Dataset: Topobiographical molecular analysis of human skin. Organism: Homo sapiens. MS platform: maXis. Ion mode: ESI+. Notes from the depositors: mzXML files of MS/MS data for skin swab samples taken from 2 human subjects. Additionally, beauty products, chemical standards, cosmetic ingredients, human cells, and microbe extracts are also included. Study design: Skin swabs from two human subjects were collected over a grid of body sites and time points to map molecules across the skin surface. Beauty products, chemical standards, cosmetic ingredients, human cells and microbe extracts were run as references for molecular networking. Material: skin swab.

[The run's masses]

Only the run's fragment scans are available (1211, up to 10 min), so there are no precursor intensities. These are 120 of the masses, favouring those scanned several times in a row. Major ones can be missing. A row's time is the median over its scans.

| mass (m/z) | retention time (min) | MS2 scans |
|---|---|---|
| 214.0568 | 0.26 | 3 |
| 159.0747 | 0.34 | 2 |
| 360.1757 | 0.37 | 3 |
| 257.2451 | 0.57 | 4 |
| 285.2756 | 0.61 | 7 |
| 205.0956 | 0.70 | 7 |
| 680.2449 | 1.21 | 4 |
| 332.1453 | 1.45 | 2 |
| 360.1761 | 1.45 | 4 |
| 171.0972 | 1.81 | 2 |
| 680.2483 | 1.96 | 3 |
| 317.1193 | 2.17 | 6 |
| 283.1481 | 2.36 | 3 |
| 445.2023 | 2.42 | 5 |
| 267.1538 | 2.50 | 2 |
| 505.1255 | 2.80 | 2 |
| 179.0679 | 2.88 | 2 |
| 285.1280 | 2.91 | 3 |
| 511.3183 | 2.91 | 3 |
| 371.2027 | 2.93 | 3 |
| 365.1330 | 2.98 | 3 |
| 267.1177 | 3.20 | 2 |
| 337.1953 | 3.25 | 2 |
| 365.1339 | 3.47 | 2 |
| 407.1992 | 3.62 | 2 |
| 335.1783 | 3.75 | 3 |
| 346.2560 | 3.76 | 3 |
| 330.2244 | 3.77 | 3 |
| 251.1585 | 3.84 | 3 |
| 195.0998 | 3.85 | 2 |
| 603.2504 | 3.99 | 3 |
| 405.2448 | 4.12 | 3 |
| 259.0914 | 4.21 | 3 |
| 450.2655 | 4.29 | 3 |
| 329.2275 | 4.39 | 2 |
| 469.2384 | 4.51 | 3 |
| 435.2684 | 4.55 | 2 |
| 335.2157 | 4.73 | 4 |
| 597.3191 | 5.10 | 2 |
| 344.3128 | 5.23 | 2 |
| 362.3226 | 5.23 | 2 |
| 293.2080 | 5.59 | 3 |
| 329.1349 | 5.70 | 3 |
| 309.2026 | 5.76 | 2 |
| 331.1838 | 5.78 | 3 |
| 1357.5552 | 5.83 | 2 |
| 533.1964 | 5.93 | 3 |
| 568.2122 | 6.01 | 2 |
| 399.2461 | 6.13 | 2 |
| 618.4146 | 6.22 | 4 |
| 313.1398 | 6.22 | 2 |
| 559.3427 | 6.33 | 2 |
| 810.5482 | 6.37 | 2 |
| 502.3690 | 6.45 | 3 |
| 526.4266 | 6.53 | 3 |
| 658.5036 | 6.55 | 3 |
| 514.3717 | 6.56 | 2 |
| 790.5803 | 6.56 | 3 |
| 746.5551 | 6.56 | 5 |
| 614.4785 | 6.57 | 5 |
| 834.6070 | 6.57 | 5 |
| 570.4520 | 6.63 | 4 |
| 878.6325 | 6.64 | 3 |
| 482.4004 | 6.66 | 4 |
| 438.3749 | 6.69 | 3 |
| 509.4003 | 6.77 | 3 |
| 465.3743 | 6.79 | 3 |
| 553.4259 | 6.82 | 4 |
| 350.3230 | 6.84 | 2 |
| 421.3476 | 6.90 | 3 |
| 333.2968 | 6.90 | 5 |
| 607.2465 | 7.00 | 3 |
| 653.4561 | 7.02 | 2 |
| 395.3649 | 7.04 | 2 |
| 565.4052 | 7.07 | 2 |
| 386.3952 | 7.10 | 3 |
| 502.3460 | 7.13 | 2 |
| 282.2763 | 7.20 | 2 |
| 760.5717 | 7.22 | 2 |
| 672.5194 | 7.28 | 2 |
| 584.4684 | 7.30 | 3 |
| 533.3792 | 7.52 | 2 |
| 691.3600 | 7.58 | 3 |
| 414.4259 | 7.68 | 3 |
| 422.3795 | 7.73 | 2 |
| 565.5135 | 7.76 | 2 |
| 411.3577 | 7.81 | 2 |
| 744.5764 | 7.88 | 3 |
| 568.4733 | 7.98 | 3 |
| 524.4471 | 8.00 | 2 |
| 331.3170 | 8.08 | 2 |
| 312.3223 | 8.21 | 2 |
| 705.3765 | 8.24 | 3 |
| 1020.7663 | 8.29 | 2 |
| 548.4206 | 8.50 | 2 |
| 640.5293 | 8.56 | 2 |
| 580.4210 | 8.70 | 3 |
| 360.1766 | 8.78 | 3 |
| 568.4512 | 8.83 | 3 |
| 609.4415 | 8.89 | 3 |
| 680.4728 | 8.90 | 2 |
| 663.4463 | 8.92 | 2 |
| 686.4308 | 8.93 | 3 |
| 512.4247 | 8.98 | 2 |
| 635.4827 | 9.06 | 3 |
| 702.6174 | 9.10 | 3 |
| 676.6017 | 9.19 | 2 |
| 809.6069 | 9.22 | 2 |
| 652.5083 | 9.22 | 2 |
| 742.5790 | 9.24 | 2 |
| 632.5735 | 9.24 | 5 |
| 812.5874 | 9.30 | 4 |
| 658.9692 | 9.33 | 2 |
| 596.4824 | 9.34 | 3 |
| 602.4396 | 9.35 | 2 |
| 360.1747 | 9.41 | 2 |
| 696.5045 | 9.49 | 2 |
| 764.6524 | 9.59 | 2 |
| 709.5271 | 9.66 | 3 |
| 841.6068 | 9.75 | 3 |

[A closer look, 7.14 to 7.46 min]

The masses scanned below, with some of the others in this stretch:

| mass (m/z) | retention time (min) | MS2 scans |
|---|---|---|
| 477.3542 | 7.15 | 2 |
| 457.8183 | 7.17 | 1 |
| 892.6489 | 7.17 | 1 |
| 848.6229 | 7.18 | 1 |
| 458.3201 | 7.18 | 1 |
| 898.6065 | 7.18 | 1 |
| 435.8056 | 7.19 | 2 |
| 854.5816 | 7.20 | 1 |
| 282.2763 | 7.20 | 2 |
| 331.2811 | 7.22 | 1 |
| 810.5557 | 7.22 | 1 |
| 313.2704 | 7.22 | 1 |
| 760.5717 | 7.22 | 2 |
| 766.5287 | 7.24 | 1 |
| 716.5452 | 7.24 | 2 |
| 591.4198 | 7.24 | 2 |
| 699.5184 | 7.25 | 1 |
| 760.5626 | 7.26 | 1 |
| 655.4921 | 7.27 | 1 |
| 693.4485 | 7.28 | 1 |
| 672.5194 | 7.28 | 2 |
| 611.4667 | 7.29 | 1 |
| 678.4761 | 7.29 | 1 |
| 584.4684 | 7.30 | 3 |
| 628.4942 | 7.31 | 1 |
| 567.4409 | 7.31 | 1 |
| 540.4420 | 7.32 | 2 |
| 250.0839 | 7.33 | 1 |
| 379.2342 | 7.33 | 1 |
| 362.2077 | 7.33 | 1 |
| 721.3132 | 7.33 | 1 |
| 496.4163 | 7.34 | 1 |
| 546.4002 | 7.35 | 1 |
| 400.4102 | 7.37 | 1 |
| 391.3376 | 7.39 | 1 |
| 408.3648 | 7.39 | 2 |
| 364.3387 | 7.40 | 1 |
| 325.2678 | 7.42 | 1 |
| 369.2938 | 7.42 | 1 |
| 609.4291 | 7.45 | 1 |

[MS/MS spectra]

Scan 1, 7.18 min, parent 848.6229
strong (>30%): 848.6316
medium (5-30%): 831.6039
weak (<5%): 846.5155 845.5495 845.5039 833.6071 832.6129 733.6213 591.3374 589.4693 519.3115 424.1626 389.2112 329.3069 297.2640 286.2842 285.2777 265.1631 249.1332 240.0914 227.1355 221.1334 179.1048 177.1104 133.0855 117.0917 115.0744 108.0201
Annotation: [M+NH4]+ of C42H86O15; a weak lead is CCCCCCCCCCCCCCOCCOCCOCCOCCOCCOCCOCCOCCOCCOCCOCCOCCOCCOCCO or something close to it. A better scan would help confirm this.
Structure candidates for C42H86O15 [M+NH4]+, most likely first: CCCCCCCCCCCCCCOCCOCCOCCOCCOCCOCCOCCOCCOCCOCCOCCOCCOCCOCCO (0.36); something else (0.64)
Peak formulas, by exact mass: 115.0744 C6H11O2+; 117.0917 C6H13O2+; 133.0855 C6H13O3+; 177.1104 C8H17O4+; 179.1048 C11H15O2+; 221.1334 C17H17+; 249.1332 C11H21O6+; 265.1631 C12H25O6+; 285.2777 C18H37O2+; 831.6039 C42H87O15+; 848.6316 C42H90NO15+ precursor

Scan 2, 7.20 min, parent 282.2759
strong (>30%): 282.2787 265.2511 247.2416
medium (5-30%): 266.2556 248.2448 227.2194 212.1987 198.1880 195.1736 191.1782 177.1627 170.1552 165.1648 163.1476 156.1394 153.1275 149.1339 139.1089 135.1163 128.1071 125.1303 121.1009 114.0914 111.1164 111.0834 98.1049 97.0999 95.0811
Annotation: Probably FA 18:1 amide, C18H35NO, as [M+H]+.
Peak formulas, by exact mass: 97.0999 C7H13+; 111.1164 C8H15+; 114.0914 C6H12NO+; 121.1009 C9H13+; 125.1303 C9H17+; 128.1071 C7H14NO+; 135.1163 C10H15+; 153.1275 C10H17O+; 165.1648 C12H21+; 195.1736 C13H23O+; 212.1987 C13H26NO+; 247.2416 C18H31+; 265.2511 C18H33O+; 282.2787 C18H36NO+ precursor

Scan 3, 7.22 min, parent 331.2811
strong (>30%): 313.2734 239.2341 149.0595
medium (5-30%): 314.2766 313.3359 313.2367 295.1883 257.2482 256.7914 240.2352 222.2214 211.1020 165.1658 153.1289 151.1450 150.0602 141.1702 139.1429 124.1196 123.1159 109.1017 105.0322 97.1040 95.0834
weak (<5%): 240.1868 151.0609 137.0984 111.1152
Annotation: Tentatively the lipid MG 16:0 (C19H38O4, [M+H]+).
Peak formulas, by exact mass: 95.0834 C7H11+; 109.1017 C8H13+; 111.1152 C8H15+; 123.1159 C9H15+; 239.2341 C16H31O+; 257.2482 C16H33O2+; 313.2734 C19H37O3+

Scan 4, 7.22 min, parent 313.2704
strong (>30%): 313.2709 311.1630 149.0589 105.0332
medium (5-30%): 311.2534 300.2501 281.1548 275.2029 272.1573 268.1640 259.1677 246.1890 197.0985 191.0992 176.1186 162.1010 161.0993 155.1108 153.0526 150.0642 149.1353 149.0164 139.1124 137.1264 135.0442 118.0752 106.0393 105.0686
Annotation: Elutes with scan 3, and the two masses fit one molecule, C19H38O4, as [M+H]+ there and [M+H-H2O]+ here. That would make the ion C19H37O3+.

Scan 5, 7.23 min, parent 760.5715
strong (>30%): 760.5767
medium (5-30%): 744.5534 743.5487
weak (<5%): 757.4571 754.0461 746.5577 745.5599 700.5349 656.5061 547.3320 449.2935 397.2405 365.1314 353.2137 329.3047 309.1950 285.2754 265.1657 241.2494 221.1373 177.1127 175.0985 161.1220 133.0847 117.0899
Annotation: [M+NH4]+ of C38H78O13; a weak lead is CCCCCCCCCCCCCCOCCOCCOCCOCCOCCOCCOCCOCCOCCOCCOCCOCCO or something close to it.
Peak formulas, by exact mass: 117.0899 C6H13O2+; 133.0847 C6H13O3+; 177.1127 C8H17O4+; 221.1373 C10H21O5+; 241.2494 C16H33O+; 285.2754 C18H37O2+; 329.3047 C20H41O3+; 353.2137 C16H33O8+; 397.2405 C18H37O9+; 547.3320 C24H51O13+; 656.5061 C37H70NO8+; 743.5487 C38H79O13+; 760.5767 C38H82NO13+ precursor

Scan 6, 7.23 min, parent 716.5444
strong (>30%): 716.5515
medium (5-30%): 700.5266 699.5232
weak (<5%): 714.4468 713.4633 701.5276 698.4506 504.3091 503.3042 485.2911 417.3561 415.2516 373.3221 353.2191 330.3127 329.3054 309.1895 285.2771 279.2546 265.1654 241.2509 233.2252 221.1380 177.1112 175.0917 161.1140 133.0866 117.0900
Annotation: Tentative composition C36H78NO12+. A better scan would help confirm this.
Structure candidates for C36H74O12 [M+NH4]+, most likely first: CCCCCCCCCCCCCCOCCOCCOCCOCCOCCOCCOCCOCCOCCOCCOCCO (0.20); something else (0.80)
Peak formulas, by exact mass: 117.0900 C6H13O2+; 133.0866 C6H13O3+; 177.1112 C8H17O4+; 221.1380 C10H21O5+; 233.2252 C17H29+; 241.2509 C16H33O+; 285.2771 C18H37O2+; 309.1895 C14H29O7+; 329.3054 C20H41O3+; 330.3127 C23H40N+; 415.2516 C18H39O10+; 503.3042 C22H47O12+; 699.5232 C36H75O12+; 716.5515 C36H78NO12+ precursor

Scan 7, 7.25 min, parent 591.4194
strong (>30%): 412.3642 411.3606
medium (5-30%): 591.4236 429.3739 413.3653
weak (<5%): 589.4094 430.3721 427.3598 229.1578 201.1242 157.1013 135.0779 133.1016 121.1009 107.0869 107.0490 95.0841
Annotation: [M+H]+ of C35H58O7; a weak lead is CCC(CCC(C)C1CCC2C3C(=O)C=C4CC(OC5OC(CO)C(O)C(O)C5O)CCC4(C)C3CCC12C)C(C)C or something close to it.
Peak formulas, by exact mass: 411.3606 C29H47O+; 429.3739 C29H49O2+; 591.4236 C35H59O7+ precursor

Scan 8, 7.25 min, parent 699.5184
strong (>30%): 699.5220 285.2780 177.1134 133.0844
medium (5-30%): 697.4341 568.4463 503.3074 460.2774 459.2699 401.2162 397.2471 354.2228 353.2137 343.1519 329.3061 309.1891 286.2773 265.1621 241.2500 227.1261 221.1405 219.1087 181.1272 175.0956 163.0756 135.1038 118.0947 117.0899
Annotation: Tentative composition C36H75O12+. Another ion of the same compound would help confirm this.

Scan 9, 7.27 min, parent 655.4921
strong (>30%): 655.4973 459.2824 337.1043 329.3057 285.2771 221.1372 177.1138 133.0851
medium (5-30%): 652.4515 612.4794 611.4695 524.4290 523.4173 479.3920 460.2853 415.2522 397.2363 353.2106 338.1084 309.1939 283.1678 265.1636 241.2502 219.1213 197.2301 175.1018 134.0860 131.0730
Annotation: Tentative composition C34H71O11+. A better scan would help confirm this.
Structure candidates for C34H70O11 [M+H]+, most likely first: CCCCCCCCCCCCCCOCCOCCOCCOCCOCCOCCOCCOCCOCCOCCO (0.20); something else (0.80)
Peak formulas, by exact mass: 133.0851 C6H13O3+; 219.1213 C10H19O5+; 221.1372 C10H21O5+; 241.2502 C16H33O+; 265.1636 C12H25O6+; 283.1678 C19H23O2+; 285.2771 C18H37O2+; 329.3057 C20H41O3+; 397.2363 C18H37O9+; 415.2522 C18H39O10+; 459.2824 C20H43O11+; 479.3920 C26H55O7+; 523.4173 C28H59O8+; 611.4695 C32H67O10+; 655.4973 C34H71O11+ precursor

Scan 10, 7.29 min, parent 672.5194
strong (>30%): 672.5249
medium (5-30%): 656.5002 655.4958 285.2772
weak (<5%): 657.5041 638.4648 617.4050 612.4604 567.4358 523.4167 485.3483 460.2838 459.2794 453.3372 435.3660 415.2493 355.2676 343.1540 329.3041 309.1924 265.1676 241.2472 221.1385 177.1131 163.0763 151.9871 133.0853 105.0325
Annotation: C34H74NO11+; most likely C34H70O11 as [M+NH4]+. No structure assigned. Likely class: Organooxygen compounds.
Structure candidates for C34H70O11 [M+NH4]+, most likely first: CCCCCCCCCCCCCCOCCOCCOCCOCCOCCOCCOCCOCCOCCOCCO (0.45); something else (0.55)
Peak formulas, by exact mass: 105.0325 C7H5O+; 133.0853 C6H13O3+; 163.0763 C10H11O2+; 221.1385 C10H21O5+; 285.2772 C18H37O2+; 329.3041 C20H41O3+; 415.2493 C18H39O10+; 435.3660 C24H51O6+; 453.3372 C23H49O8+; 459.2794 C20H43O11+; 523.4167 C28H59O8+; 612.4604 C31H66NO10+; 655.4958 C34H71O11+; 672.5249 C34H74NO11+ precursor

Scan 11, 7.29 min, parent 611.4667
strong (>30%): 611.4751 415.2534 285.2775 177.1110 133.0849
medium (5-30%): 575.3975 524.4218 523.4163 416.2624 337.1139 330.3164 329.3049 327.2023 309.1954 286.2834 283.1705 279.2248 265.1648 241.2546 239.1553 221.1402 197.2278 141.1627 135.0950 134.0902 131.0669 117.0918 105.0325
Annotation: Tentative composition C32H67O10+.
Structure candidates for C32H66O10 [M+H]+, most likely first: CCCCCCCCCCCCCCOCCOCCOCCOCCOCCOCCOCCOCCOCCO (0.38); CC(C)(C)OCCCCCCCCCCCCOCCOCCOCCOCCOCCOCCOCCOCCO (0.04); something else (0.58)
Peak formulas, by exact mass: 105.0325 C7H5O+; 117.0918 C6H13O2+; 133.0849 C6H13O3+; 141.1627 C10H21+; 177.1110 C8H17O4+; 265.1648 C12H25O6+; 285.2775 C18H37O2+; 327.2023 C14H31O8+; 329.3049 C20H41O3+; 415.2534 C18H39O10+; 523.4163 C28H59O8+; 611.4751 C32H67O10+ precursor

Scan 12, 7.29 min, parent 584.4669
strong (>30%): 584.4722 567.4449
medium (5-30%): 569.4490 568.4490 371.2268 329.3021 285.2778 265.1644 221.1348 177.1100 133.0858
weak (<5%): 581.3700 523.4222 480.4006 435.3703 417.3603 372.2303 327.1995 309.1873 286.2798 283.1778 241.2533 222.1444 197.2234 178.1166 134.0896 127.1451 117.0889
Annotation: [M+NH4]+ of C30H62O9; a weak lead is CCCCCCCCCCCCCCOCCOCCOCCOCCOCCOCCOCCOCCO or something close to it.
Peak formulas, by exact mass: 117.0889 C6H13O2+; 133.0858 C6H13O3+; 177.1100 C8H17O4+; 221.1348 C10H21O5+; 265.1644 C12H25O6+; 285.2778 C18H37O2+; 371.2268 C16H35O9+; 567.4449 C30H63O9+; 584.4722 C30H66NO9+ precursor

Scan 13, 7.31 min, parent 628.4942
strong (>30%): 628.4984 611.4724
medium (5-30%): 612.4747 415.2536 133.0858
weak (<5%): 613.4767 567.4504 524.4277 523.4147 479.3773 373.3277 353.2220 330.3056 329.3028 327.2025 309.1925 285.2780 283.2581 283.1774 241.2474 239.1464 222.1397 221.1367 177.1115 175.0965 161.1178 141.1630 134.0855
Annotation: [M+NH4]+ of C32H66O10; a weak lead is CCCCCCCCCCCCCCOCCOCCOCCOCCOCCOCCOCCOCCOCCO or something close to it.
Peak formulas, by exact mass: 133.0858 C6H13O3+; 141.1630 C10H21+; 161.1178 C8H17O3+; 177.1115 C8H17O4+; 221.1367 C10H21O5+; 285.2780 C18H37O2+; 329.3028 C20H41O3+; 415.2536 C18H39O10+; 611.4724 C32H67O10+; 628.4984 C32H70NO10+ precursor

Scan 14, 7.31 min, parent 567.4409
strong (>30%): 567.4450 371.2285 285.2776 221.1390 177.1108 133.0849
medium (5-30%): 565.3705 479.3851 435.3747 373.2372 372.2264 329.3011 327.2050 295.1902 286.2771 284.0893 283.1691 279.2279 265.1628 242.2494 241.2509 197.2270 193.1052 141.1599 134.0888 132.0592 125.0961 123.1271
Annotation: Appears at about the same time as scan 12, and the two masses fit one molecule, C30H62O9, as [M+NH4]+ there and [M+H]+ here. The ion is then C30H63O9+.
Structure candidates for C30H62O9 [M+H]+, most likely first: CCCCCCCCCCCCCCOCCOCCOCCOCCOCCOCCOCCOCCO (0.30); CC(C)(C)OCCCCCCCCCCCCOCCOCCOCCOCCOCCOCCOCCO (0.04); something else (0.66)
Peak formulas, by exact mass: 125.0961 C8H13O+; 133.0849 C6H13O3+; 177.1108 C8H17O4+; 193.1052 C8H17O5+; 197.2270 C14H29+; 221.1390 C10H21O5+; 241.2509 C16H33O+; 265.1628 C12H25O6+; 279.2279 C18H31O2+; 285.2776 C18H37O2+; 295.1902 C17H27O4+; 329.3011 C20H41O3+; 371.2285 C16H35O9+; 567.4450 C30H63O9+ precursor

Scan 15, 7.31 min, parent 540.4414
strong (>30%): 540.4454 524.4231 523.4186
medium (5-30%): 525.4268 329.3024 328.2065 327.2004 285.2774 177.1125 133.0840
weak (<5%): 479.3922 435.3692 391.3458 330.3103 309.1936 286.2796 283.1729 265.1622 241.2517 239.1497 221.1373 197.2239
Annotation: [M+NH4]+ of C28H58O8; a weak lead is CCCCCCCCCCCCCCOCCOCCOCCOCCOCCOCCOCCO or something close to it.
Peak formulas, by exact mass: 265.1622 C12H25O6+; 285.2774 C18H37O2+; 327.2004 C14H31O8+; 479.3922 C26H55O7+; 523.4186 C28H59O8+; 540.4454 C28H62NO8+ precursor

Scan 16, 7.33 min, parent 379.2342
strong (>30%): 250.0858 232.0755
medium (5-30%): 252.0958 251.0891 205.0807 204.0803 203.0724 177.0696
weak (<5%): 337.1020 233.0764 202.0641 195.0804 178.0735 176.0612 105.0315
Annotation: Likely Octocrylene, CCCCC(CC)COC(=O)C(C#N)=C(c1ccccc1)c1ccccc1 (C24H27NO2, [M+NH4]+). Likely class: Benzene and substituted derivatives.
Structure candidates for C24H27NO2 [M+NH4]+, most likely first: Octocrylene, CCCCC(CC)COC(=O)C(C#N)=C(c1ccccc1)c1ccccc1 (0.77); octan-2-yl 2-cyano-3,3-diphenylprop-2-enoate, CCCCCCC(C)OC(=O)C(C#N)=C(c1ccccc1)c1ccccc1 (0.04); something else (0.19)
Peak formulas, by exact mass: 177.0696 C14H9+; 204.0803 C15H10N+ (piece *C(C#N)=C(c1ccccc1)c1ccccc1); 250.0858 C16H12NO2+ (piece *OC(=O)C(C#N)=C(c1ccccc1)c1ccccc1)

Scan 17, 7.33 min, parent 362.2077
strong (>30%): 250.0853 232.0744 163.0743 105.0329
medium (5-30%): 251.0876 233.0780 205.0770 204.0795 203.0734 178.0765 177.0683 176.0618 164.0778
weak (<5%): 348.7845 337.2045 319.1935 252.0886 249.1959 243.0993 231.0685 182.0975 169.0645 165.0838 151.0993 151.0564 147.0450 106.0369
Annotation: Appears at about the same time as scan 16, and together they fit one molecule, C24H27NO2, as [M+NH4]+ there and [M+H]+ here. [M+H]+ of C24H27NO2; a weak lead is Octocrylene, CCCCC(CC)COC(=O)C(C#N)=C(c1ccccc1)c1ccccc1 or something close to it. A better scan would help confirm this.
Structure candidates for C24H27NO2 [M+H]+, most likely first: Octocrylene, CCCCC(CC)COC(=O)C(C#N)=C(c1ccccc1)c1ccccc1 (0.42); something else (0.58)
Peak formulas, by exact mass: 105.0329 C7H5O+; 163.0743 C10H11O2+; 169.0645 C12H9O+; 177.0683 C14H9+; 204.0795 C15H10N+; 232.0744 C16H10NO+; 250.0853 C16H12NO2+

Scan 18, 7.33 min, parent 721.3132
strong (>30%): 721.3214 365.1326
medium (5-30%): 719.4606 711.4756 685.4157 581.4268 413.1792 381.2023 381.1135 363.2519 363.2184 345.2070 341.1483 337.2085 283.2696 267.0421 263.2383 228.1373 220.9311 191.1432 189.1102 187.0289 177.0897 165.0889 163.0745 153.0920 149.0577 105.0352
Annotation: C38H50NaO12+; most likely C38H50O12 as [M+Na]+. No structure assigned. A better scan would help confirm this.
Peak formulas, by exact mass: 153.0920 C9H13O2+; 163.0745 C10H11O2+; 189.1102 C9H17O4+; 191.1432 C13H19O+; 263.2383 C18H31O+; 337.2085 C21H30NaO2+; 345.2070 C21H29O4+; 363.2184 C21H31O5+; 721.3214 C38H50NaO12+ precursor

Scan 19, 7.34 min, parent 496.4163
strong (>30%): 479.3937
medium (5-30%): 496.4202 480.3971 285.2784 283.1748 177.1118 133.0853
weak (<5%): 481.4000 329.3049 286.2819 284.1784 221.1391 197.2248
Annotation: [M+NH4]+ of C26H54O7; a weak lead is 3,6,9,12,15,18-Hexaoxadotriacontan-1-ol, CCCCCCCCCCCCCCOCCOCCOCCOCCOCCOCCO or something close to it.
Peak formulas, by exact mass: 283.1748 C12H27O7+; 479.3937 C26H55O7+; 496.4202 C26H58NO7+ precursor

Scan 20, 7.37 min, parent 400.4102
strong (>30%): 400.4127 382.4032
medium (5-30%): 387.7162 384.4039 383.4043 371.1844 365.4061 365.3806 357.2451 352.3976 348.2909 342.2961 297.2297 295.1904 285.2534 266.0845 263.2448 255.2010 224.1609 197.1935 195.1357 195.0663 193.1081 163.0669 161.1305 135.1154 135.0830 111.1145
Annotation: Tentative composition C25H54NO2+. A better scan would help confirm this.
Peak formulas, by exact mass: 111.1145 C8H15+; 135.1154 C10H15+; 382.4032 C25H52NO+; 400.4127 C25H54NO2+ precursor

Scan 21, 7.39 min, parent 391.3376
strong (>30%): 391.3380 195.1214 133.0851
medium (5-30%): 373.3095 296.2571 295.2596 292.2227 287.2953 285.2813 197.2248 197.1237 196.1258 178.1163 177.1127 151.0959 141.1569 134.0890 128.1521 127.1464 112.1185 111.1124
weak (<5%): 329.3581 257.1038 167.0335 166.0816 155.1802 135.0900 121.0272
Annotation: Tentative composition C22H47O5+. A better scan would help confirm this.
Structure candidates for C22H46O5 [M+H]+, most likely first: 2-[2-[2-(2-tetradecoxyethoxy)ethoxy]ethoxy]ethanol, CCCCCCCCCCCCCCOCCOCCOCCOCCO (0.33); something else (0.67)
Peak formulas, by exact mass: 127.1464 C9H19+; 151.0959 C6H15O4+; 155.1802 C11H23+; 195.1214 C8H19O5+; 197.2248 C14H29+; 287.2953 C18H39O2+; 295.2596 C19H35O2+; 391.3380 C22H47O5+ precursor

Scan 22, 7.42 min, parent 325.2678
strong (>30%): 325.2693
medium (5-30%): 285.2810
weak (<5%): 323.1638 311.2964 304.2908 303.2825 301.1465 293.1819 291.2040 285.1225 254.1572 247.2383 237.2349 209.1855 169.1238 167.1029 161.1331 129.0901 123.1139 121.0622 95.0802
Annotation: Tentative composition C18H38NaO3+. Another ion of the same compound would help confirm this.

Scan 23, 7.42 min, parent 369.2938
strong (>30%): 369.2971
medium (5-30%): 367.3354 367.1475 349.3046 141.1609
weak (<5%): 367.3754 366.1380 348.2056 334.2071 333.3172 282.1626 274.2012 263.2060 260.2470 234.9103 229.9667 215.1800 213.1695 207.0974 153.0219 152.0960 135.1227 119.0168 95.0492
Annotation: Ion formula C20H42NaO4+; adduct and structure open. Another ion of the same compound would help confirm this.

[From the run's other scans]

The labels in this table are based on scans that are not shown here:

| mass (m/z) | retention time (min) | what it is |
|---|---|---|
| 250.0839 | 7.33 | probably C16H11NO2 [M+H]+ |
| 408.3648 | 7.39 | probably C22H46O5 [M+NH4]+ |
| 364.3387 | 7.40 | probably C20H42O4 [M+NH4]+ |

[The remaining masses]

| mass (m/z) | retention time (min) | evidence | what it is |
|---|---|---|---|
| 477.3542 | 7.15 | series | probably an ethoxylated polymer, one of a series with steps of C2H4O |
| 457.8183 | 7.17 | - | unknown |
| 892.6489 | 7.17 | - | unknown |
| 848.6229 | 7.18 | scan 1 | tentatively CCCCCCCCCCCCCCOCCOCCOCCOCCOCCOCCOCCOCCOCCOCCOCCOCCOCCOCCO or an isomer, C42H86O15 [M+NH4]+, usually a lab contaminant |
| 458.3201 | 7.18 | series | probably an ethoxylated polymer, one of a series with steps of C2H4O |
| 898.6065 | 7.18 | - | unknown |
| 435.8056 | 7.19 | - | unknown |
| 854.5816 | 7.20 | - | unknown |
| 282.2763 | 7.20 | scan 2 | likely FA 18:1 amide, C18H35NO [M+H]+, usually a lab contaminant |
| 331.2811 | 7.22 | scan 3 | tentatively MG 16:0, C19H38O4 [M+H]+ |
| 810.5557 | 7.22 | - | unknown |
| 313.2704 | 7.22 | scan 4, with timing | probably [M+H-H2O]+ of the molecule that gives 331.2811 (tentatively MG 16:0) |
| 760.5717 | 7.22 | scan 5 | tentatively CCCCCCCCCCCCCCOCCOCCOCCOCCOCCOCCOCCOCCOCCOCCOCCOCCO or an isomer, C38H78O13 [M+NH4]+, usually a lab contaminant |
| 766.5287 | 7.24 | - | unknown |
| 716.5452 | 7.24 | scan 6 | tentatively C36H78NO12+, in a PEG-type series, so probably a contaminant |
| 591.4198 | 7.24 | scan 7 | tentatively CCC(CCC(C)C1CCC2C3C(=O)C=C4CC(OC5OC(CO)C(O)C(O)C5O)CCC4(C)C3CCC12C)C(C)C or an isomer, C35H58O7 [M+H]+ |
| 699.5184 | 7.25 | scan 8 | tentatively C36H75O12+ |
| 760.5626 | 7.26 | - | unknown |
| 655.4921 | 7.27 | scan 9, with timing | probably [M+H]+ of the molecule that gives 672.5194 (C34H70O11), in a PEG-type series, so probably a contaminant |
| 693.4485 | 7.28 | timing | probably [M+K]+ of the molecule that gives 672.5194 (C34H70O11), in a PEG-type series, so probably a contaminant |
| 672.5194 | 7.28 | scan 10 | probably C34H70O11 [M+NH4]+, in a PEG-type series, so probably a contaminant |
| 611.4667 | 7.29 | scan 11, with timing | probably [M+H]+ of the molecule that gives 628.4942 (tentatively CCCCCCCCCCCCCCOCCOCCOCCOCCOCCOCCOCCOCCOCCO or an isomer), usually a lab contaminant |
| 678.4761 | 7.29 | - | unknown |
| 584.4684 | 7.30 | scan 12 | tentatively CCCCCCCCCCCCCCOCCOCCOCCOCCOCCOCCOCCOCCO or an isomer, C30H62O9 [M+NH4]+, usually a lab contaminant |
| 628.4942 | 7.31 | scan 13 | tentatively CCCCCCCCCCCCCCOCCOCCOCCOCCOCCOCCOCCOCCOCCO or an isomer, C32H66O10 [M+NH4]+, usually a lab contaminant |
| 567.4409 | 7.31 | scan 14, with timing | probably [M+H]+ of the molecule that gives 584.4684 (tentatively CCCCCCCCCCCCCCOCCOCCOCCOCCOCCOCCOCCOCCO or an isomer), usually a lab contaminant |
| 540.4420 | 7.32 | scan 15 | tentatively CCCCCCCCCCCCCCOCCOCCOCCOCCOCCOCCOCCO or an isomer, C28H58O8 [M+NH4]+, usually a lab contaminant |
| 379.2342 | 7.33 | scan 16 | likely Octocrylene, C24H27NO2 [M+NH4]+, usually a lab contaminant |
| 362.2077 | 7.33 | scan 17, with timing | probably [M+H]+ of the molecule that gives 379.2342 (likely Octocrylene), usually a lab contaminant |
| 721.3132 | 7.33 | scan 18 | probably C38H50O12 [M+Na]+ |
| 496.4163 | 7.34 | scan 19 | tentatively 3,6,9,12,15,18-Hexaoxadotriacontan-1-ol or an isomer, C26H54O7 [M+NH4]+, usually a lab contaminant |
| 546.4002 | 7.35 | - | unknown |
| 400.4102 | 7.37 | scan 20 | tentatively C25H54NO2+ |
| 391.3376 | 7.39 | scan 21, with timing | probably [M+H]+ of the molecule that gives 408.3648 (C22H46O5) |
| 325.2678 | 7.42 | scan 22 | tentatively C18H38NaO3+ |
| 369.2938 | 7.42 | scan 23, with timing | probably [M+Na]+ of the molecule that gives 364.3387 (C20H42O4) |
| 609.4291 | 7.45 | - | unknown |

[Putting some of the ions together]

- At 7.22 min, 2 masses probably come from one molecule, tentatively MG 16:0 (C19H38O4): 331.2811 [M+H]+ and 313.2704 [M+H-H2O]+.
- At 7.28 min, 3 masses probably come from one molecule, C34H70O11, in a PEG-type series, so probably a contaminant: 672.5194 [M+NH4]+, 655.4921 [M+H]+ and 693.4485 [M+K]+.
- At 7.30 min, 2 masses probably come from one molecule, tentatively CCCCCCCCCCCCCCOCCOCCOCCOCCOCCOCCOCCOCCO or an isomer (C30H62O9), usually a lab contaminant: 584.4684 [M+NH4]+ and 567.4409 [M+H]+.
- At 7.31 min, 2 masses probably come from one molecule, tentatively CCCCCCCCCCCCCCOCCOCCOCCOCCOCCOCCOCCOCCOCCO or an isomer (C32H66O10), usually a lab contaminant: 628.4942 [M+NH4]+ and 611.4667 [M+H]+.
- At 7.33 min, 2 masses probably come from one molecule, likely Octocrylene (C24H27NO2), usually a lab contaminant: 379.2342 [M+NH4]+ and 362.2077 [M+H]+.
- At 7.39 min, 2 masses probably come from one molecule, C22H46O5: 408.3648 [M+NH4]+ and 391.3376 [M+H]+.
- At 7.40 min, 2 masses probably come from one molecule, C20H42O4: 364.3387 [M+NH4]+ and 369.2938 [M+Na]+.